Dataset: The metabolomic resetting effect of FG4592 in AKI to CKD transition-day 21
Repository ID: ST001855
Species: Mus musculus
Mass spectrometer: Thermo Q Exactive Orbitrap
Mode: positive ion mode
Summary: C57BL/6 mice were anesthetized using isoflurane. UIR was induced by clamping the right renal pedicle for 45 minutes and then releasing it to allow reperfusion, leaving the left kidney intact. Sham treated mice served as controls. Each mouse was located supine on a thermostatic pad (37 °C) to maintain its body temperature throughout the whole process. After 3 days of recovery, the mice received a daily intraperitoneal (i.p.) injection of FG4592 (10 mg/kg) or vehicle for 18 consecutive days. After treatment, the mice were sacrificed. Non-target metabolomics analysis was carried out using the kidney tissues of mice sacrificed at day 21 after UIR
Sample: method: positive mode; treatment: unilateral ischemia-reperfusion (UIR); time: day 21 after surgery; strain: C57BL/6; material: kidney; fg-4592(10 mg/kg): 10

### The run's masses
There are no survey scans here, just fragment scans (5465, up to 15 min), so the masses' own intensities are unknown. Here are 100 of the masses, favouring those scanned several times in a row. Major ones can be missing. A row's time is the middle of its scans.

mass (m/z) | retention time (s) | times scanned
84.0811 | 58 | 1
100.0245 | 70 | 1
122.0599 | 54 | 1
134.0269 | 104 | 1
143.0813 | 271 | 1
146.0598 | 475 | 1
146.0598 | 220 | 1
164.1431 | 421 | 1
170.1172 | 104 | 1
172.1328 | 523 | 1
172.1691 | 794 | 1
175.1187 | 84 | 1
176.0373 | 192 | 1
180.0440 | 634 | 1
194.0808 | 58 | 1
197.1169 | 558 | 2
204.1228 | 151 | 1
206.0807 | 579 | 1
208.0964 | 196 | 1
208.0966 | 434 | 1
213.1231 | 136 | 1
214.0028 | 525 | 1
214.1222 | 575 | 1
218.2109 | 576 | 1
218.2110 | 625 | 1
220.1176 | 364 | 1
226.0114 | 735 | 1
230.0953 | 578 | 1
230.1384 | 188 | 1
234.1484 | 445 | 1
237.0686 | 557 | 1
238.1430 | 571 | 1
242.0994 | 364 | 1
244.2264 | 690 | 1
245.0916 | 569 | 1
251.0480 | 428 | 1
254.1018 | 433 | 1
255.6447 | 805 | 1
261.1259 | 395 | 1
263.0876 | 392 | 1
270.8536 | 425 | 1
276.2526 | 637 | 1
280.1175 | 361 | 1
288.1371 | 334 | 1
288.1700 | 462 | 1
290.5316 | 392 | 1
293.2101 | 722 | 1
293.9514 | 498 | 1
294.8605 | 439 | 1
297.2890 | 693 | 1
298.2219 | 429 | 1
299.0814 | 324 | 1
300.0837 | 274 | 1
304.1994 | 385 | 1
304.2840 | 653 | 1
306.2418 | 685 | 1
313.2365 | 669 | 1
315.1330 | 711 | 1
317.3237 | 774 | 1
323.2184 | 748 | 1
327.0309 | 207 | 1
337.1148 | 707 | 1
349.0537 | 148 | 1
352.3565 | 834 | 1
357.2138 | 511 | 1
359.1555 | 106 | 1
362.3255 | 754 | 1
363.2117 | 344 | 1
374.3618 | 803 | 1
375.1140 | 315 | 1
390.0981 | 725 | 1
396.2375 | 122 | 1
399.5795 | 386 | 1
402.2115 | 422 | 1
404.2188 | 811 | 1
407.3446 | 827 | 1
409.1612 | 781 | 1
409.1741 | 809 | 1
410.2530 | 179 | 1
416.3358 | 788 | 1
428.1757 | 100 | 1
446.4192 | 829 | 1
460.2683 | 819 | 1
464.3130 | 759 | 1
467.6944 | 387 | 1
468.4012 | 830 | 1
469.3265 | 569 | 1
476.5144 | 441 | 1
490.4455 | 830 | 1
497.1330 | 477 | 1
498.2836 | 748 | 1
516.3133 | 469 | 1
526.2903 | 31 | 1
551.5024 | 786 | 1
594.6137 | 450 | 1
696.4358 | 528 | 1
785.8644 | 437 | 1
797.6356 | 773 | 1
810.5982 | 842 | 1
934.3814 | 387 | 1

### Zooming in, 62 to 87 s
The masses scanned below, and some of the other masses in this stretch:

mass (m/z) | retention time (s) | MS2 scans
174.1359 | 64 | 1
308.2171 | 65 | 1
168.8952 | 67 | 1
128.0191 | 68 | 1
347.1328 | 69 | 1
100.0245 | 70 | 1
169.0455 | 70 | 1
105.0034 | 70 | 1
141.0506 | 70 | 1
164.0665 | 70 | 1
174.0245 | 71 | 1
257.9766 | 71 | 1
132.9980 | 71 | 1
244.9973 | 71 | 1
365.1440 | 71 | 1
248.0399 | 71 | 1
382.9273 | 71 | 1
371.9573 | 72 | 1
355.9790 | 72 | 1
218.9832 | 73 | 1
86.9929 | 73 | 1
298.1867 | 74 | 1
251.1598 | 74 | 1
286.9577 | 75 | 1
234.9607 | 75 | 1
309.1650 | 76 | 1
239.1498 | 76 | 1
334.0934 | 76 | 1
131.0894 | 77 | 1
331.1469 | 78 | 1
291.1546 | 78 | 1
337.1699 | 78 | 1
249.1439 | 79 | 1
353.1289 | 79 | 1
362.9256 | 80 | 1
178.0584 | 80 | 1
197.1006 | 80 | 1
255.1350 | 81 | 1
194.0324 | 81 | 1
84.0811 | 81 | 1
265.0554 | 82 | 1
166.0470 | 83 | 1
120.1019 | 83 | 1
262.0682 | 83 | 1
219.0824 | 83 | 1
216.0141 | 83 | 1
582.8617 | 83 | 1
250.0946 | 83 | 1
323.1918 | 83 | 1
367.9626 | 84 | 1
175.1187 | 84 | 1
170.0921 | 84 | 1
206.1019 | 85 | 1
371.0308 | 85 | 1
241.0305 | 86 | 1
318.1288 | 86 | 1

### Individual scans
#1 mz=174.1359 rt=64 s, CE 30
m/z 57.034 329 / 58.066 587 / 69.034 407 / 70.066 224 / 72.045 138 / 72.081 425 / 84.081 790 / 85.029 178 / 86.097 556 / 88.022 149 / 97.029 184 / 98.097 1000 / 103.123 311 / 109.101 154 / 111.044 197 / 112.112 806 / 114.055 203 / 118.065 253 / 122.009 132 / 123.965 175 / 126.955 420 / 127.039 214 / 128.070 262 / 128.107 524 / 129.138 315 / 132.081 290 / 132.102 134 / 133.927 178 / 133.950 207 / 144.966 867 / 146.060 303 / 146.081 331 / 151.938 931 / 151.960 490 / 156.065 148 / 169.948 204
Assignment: Fragments with one fitting formula: 129.138 C7H17N2+, 128.107 C7H14NO+, 112.112 C7H14N+, 103.123 C5H15N2+, 98.097 C6H12N+. The spectrum may be mixed.

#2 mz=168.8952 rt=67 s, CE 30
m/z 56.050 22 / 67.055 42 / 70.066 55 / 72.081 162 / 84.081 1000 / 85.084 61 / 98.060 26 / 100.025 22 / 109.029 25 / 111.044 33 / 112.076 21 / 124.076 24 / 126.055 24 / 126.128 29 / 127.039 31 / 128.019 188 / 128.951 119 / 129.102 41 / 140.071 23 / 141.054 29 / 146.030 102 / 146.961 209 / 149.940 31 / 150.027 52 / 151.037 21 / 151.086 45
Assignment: Unassigned. The spectrum may be mixed.

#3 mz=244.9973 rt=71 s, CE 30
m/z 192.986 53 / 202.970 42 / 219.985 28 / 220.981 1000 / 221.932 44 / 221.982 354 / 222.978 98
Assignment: Likely inorganic or metal-containing ion. Estimated probability 0.80.

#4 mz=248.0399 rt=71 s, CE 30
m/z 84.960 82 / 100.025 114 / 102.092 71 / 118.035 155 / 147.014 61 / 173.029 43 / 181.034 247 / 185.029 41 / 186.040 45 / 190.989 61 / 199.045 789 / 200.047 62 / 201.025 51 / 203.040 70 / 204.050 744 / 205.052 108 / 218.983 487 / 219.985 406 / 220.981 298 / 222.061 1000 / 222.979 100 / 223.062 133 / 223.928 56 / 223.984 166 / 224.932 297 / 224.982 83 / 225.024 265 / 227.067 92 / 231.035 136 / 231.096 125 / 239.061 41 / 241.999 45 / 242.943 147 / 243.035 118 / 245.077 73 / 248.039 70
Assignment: Neutral losses: CO2 to 204.050.

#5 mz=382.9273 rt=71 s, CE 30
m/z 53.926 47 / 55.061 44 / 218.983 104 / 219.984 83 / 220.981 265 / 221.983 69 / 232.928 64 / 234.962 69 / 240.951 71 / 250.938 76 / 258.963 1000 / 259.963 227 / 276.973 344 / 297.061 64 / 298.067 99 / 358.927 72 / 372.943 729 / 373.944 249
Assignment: Likely inorganic or metal-containing ion. Estimated probability 0.80.

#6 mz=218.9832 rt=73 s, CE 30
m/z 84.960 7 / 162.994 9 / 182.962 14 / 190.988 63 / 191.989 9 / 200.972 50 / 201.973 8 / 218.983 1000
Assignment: Neutral losses: H2O to 200.972, CO to 190.988, 2 H2O to 182.962.

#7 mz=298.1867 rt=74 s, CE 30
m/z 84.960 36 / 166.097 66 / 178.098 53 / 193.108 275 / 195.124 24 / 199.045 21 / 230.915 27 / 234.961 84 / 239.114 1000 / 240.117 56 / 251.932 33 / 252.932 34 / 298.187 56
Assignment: Neutral losses: C3H9N to 239.114. Ion formula probably C13H24N5O3+. Estimated probability 0.76. Class: Carboxylic acids and derivatives.
Chance of each structure for C13H24N5O3 [M]+:
  Diphthamide, C[N+](C)(C)C(CCc1nc(CC(N)C(=O)O)c[nH]1)C(N)=O: 26%
  none of these: 74%

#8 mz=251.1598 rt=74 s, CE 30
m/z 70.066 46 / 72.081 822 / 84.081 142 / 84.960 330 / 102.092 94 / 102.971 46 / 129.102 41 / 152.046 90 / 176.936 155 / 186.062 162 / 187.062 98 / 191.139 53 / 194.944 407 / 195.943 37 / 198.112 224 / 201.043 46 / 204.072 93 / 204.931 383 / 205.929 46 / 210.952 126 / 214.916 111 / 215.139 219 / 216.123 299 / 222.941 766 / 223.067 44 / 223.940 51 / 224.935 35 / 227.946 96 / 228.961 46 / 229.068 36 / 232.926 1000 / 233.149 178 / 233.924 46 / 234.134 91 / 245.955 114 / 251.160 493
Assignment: Neutral losses: H2O + NH3 to 216.123, 2 H2O to 215.139. Fragments with one fitting formula: 102.092 C5H12NO+, 84.081 C5H10N+, 72.081 C4H10N+.

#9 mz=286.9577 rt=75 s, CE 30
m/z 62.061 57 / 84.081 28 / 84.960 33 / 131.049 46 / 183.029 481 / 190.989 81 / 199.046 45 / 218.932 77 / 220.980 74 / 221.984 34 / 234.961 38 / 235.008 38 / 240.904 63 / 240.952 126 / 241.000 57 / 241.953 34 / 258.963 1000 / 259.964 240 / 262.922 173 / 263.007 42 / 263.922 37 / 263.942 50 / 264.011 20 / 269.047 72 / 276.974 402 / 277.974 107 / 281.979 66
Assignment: Likely inorganic or metal-containing ion. Estimated probability 0.80.

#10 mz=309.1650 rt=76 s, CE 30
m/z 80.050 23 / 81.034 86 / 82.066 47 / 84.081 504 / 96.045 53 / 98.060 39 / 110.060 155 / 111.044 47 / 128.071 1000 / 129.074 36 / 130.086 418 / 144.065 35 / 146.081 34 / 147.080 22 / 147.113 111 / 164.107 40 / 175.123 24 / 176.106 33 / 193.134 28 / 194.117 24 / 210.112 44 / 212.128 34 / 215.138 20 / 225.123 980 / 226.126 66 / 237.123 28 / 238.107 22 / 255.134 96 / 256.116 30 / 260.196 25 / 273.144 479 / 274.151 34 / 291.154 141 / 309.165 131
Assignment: [M+H]+, C12H24N2O7, NC(CCCCNCC(=O)C(O)C(O)C(O)CO)C(=O)O, fructosyl-lysine [level 2] No standard was run, so an isomer is possible. Belongs to Carboxylic acids and derivatives.

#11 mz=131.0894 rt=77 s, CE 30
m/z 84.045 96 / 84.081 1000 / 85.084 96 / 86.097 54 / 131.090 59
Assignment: No confident match or formula.

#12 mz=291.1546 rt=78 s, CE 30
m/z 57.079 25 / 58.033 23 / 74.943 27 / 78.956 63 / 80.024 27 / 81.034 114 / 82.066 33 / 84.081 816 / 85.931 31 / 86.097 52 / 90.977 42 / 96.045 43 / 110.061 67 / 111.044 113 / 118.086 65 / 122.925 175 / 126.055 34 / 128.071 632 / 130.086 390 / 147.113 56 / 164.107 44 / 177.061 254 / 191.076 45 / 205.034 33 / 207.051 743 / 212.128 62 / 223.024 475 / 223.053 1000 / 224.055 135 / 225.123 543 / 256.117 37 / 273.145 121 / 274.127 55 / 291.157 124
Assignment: Elutes with scan 10, and the two masses fit one molecule, C12H24N2O7, as [M+H]+ there and [M+H-H2O]+ here. That would make the ion C12H23N2O6+.

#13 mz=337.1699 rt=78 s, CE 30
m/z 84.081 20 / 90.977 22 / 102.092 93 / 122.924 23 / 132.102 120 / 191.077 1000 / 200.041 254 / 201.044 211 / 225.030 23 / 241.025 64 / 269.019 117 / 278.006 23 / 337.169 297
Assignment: Ion formula C12H25N4O7+; adduct and structure open. A better scan would help confirm this.

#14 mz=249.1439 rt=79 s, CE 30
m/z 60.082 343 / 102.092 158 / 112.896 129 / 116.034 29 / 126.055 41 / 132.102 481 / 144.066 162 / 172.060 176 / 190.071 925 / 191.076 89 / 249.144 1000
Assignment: Neutral losses: C3H9N to 190.071. Ion formula probably C10H21N2O5+. Estimated probability 0.73.

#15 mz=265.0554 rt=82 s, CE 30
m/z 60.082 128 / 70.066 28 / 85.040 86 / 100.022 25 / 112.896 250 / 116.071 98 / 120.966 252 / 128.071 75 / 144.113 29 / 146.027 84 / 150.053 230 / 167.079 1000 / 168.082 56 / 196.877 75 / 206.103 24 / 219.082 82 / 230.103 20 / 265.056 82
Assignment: Neutral losses: H3PO4 to 167.079. Ion formula probably C6H15N2NaO6P+. Estimated probability 0.86. Class: Carboxylic acids and derivatives.

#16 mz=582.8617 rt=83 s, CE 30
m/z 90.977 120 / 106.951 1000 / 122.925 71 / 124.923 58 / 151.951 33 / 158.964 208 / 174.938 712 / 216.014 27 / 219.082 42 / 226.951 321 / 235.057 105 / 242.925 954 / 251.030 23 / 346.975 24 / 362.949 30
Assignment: Likely inorganic or metal-containing ion. Estimated probability 0.80.

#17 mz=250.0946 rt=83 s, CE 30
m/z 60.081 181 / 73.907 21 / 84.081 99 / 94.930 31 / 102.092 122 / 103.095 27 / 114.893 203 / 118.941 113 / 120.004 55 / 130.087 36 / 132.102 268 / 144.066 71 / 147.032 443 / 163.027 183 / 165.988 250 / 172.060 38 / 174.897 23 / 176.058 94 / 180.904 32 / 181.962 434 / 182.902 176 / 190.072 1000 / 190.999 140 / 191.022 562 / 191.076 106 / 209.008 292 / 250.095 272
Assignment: Neutral losses: C3H9N to 191.022. Ion formula C10H17KN3O2+; adduct and structure open. Another ion of the same compound would help confirm this.

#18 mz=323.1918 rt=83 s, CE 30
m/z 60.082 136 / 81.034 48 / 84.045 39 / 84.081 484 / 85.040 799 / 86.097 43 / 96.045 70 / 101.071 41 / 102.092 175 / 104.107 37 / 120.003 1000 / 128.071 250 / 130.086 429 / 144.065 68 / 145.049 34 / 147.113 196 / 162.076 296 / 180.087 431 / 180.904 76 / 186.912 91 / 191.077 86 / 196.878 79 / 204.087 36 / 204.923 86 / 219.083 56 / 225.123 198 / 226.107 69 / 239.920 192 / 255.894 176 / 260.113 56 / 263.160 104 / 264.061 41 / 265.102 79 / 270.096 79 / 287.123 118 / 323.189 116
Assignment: Fragments with one fitting formula: 147.113 C6H15N2O2+, 130.086 C6H12NO2+, 128.071 C6H10NO2+, 85.040 C3H5N2O+, 84.081 C5H10N+.

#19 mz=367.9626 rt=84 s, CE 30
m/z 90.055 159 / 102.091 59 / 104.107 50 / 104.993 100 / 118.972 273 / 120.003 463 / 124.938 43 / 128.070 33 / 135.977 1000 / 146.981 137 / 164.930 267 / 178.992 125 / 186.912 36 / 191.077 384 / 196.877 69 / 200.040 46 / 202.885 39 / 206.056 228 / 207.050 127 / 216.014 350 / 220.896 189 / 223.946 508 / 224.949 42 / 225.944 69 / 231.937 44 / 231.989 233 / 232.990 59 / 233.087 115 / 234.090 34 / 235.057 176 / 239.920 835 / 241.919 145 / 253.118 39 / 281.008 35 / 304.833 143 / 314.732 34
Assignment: Fragments with one fitting formula: 104.107 C5H14NO+, 102.091 C5H12NO+, 90.055 C3H8NO2+.

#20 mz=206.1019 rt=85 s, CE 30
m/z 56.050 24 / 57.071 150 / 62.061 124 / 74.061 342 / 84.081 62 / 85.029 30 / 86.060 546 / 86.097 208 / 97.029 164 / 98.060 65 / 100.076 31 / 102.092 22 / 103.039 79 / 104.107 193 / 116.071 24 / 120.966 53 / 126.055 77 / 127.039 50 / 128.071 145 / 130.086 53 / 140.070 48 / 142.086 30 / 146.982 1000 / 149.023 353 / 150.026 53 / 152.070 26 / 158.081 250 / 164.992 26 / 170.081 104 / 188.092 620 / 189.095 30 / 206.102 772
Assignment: Neutral losses: H2O to 188.092, 2 H2O to 170.081, C5H8O4 to 74.061. Ion formula C8H16NO5+; adduct and structure open. Estimated probability 1.00. Class: Organooxygen compounds.
Chance of each structure for C8H17NO6 [M+H-H2O]+:
  O=CC(NCCO)C(O)C(O)C(O)CO (in silico): 16%
  2-(2-aminoethoxy)-3,4,5,6-tetrahydroxyhexanal, NCCOC(C=O)C(O)C(O)C(O)CO: 5%
  CC(O)NC(C=O)C(O)C(O)C(O)CO (in silico): 5%
  none of these: 74%

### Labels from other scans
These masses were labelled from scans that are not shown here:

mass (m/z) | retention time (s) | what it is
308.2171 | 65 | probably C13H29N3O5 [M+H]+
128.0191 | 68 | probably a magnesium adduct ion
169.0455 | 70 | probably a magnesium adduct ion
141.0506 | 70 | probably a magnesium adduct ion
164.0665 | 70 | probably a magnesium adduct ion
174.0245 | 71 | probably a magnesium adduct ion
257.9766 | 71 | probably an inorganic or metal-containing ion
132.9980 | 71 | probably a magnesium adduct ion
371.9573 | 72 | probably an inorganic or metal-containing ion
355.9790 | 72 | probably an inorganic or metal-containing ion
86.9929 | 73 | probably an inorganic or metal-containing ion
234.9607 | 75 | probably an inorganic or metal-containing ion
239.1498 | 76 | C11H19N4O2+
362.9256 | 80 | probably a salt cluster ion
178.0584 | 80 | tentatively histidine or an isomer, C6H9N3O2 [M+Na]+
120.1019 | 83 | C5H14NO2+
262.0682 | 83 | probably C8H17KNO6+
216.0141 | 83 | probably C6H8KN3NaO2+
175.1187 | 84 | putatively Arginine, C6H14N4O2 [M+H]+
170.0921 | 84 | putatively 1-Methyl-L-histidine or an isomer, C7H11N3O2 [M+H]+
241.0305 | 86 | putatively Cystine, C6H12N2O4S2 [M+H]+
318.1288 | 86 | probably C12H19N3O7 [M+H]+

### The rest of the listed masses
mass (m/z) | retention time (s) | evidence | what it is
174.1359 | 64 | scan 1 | unlabelled
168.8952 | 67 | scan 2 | unlabelled
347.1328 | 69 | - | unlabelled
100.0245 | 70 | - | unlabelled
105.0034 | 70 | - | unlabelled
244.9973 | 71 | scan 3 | probably an inorganic or metal-containing ion
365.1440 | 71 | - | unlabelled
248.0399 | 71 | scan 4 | unlabelled
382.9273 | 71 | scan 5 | probably an inorganic or metal-containing ion
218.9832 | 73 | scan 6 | unlabelled
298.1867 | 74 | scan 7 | tentatively C13H24N5O3+
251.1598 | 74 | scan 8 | unlabelled
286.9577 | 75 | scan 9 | probably an inorganic or metal-containing ion
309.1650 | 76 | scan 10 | putatively fructosyl-lysine, C12H24N2O7 [M+H]+
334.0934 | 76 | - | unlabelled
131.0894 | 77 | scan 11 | unlabelled
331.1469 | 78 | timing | probably [M+Na]+ of the molecule that gives 309.1650 (putatively fructosyl-lysine)
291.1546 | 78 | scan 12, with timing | probably [M+H-H2O]+ of the molecule that gives 309.1650 (putatively fructosyl-lysine)
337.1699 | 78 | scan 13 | probably C12H25N4O7+
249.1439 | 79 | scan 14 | tentatively C10H21N2O5+
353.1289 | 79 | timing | probably [M+2Na-H]+ of the molecule that gives 309.1650 (putatively fructosyl-lysine)
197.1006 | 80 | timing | probably [M+Na]+ of the molecule that gives 175.1187 (putatively Arginine)
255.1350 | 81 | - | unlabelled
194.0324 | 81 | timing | probably [M+K]+ of the molecule that gives 178.0584 (tentatively histidine or an isomer)
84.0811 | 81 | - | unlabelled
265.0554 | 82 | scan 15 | tentatively C6H15N2NaO6P+
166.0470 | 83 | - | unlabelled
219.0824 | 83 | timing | probably [M+2Na-H]+ of the molecule that gives 175.1187 (putatively Arginine)
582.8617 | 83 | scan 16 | probably an inorganic or metal-containing ion
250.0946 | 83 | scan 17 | probably C10H17KN3O2+
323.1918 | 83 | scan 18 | unlabelled
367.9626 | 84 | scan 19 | unlabelled
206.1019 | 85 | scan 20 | C8H16NO5+
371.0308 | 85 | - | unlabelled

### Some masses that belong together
- At 76 s, 4 masses probably come from one molecule, putatively fructosyl-lysine (C12H24N2O7): 309.1650 [M+H]+, 331.1469 [M+Na]+, 291.1546 [M+H-H2O]+ and 353.1289 [M+2Na-H]+.
- At 80 s, 2 masses probably come from one molecule, tentatively histidine or an isomer (C6H9N3O2): 178.0584 [M+Na]+ and 194.0324 [M+K]+.
- At 84 s, 3 masses probably come from one molecule, putatively Arginine (C6H14N4O2): 175.1187 [M+H]+, 197.1006 [M+Na]+ and 219.0824 [M+2Na-H]+.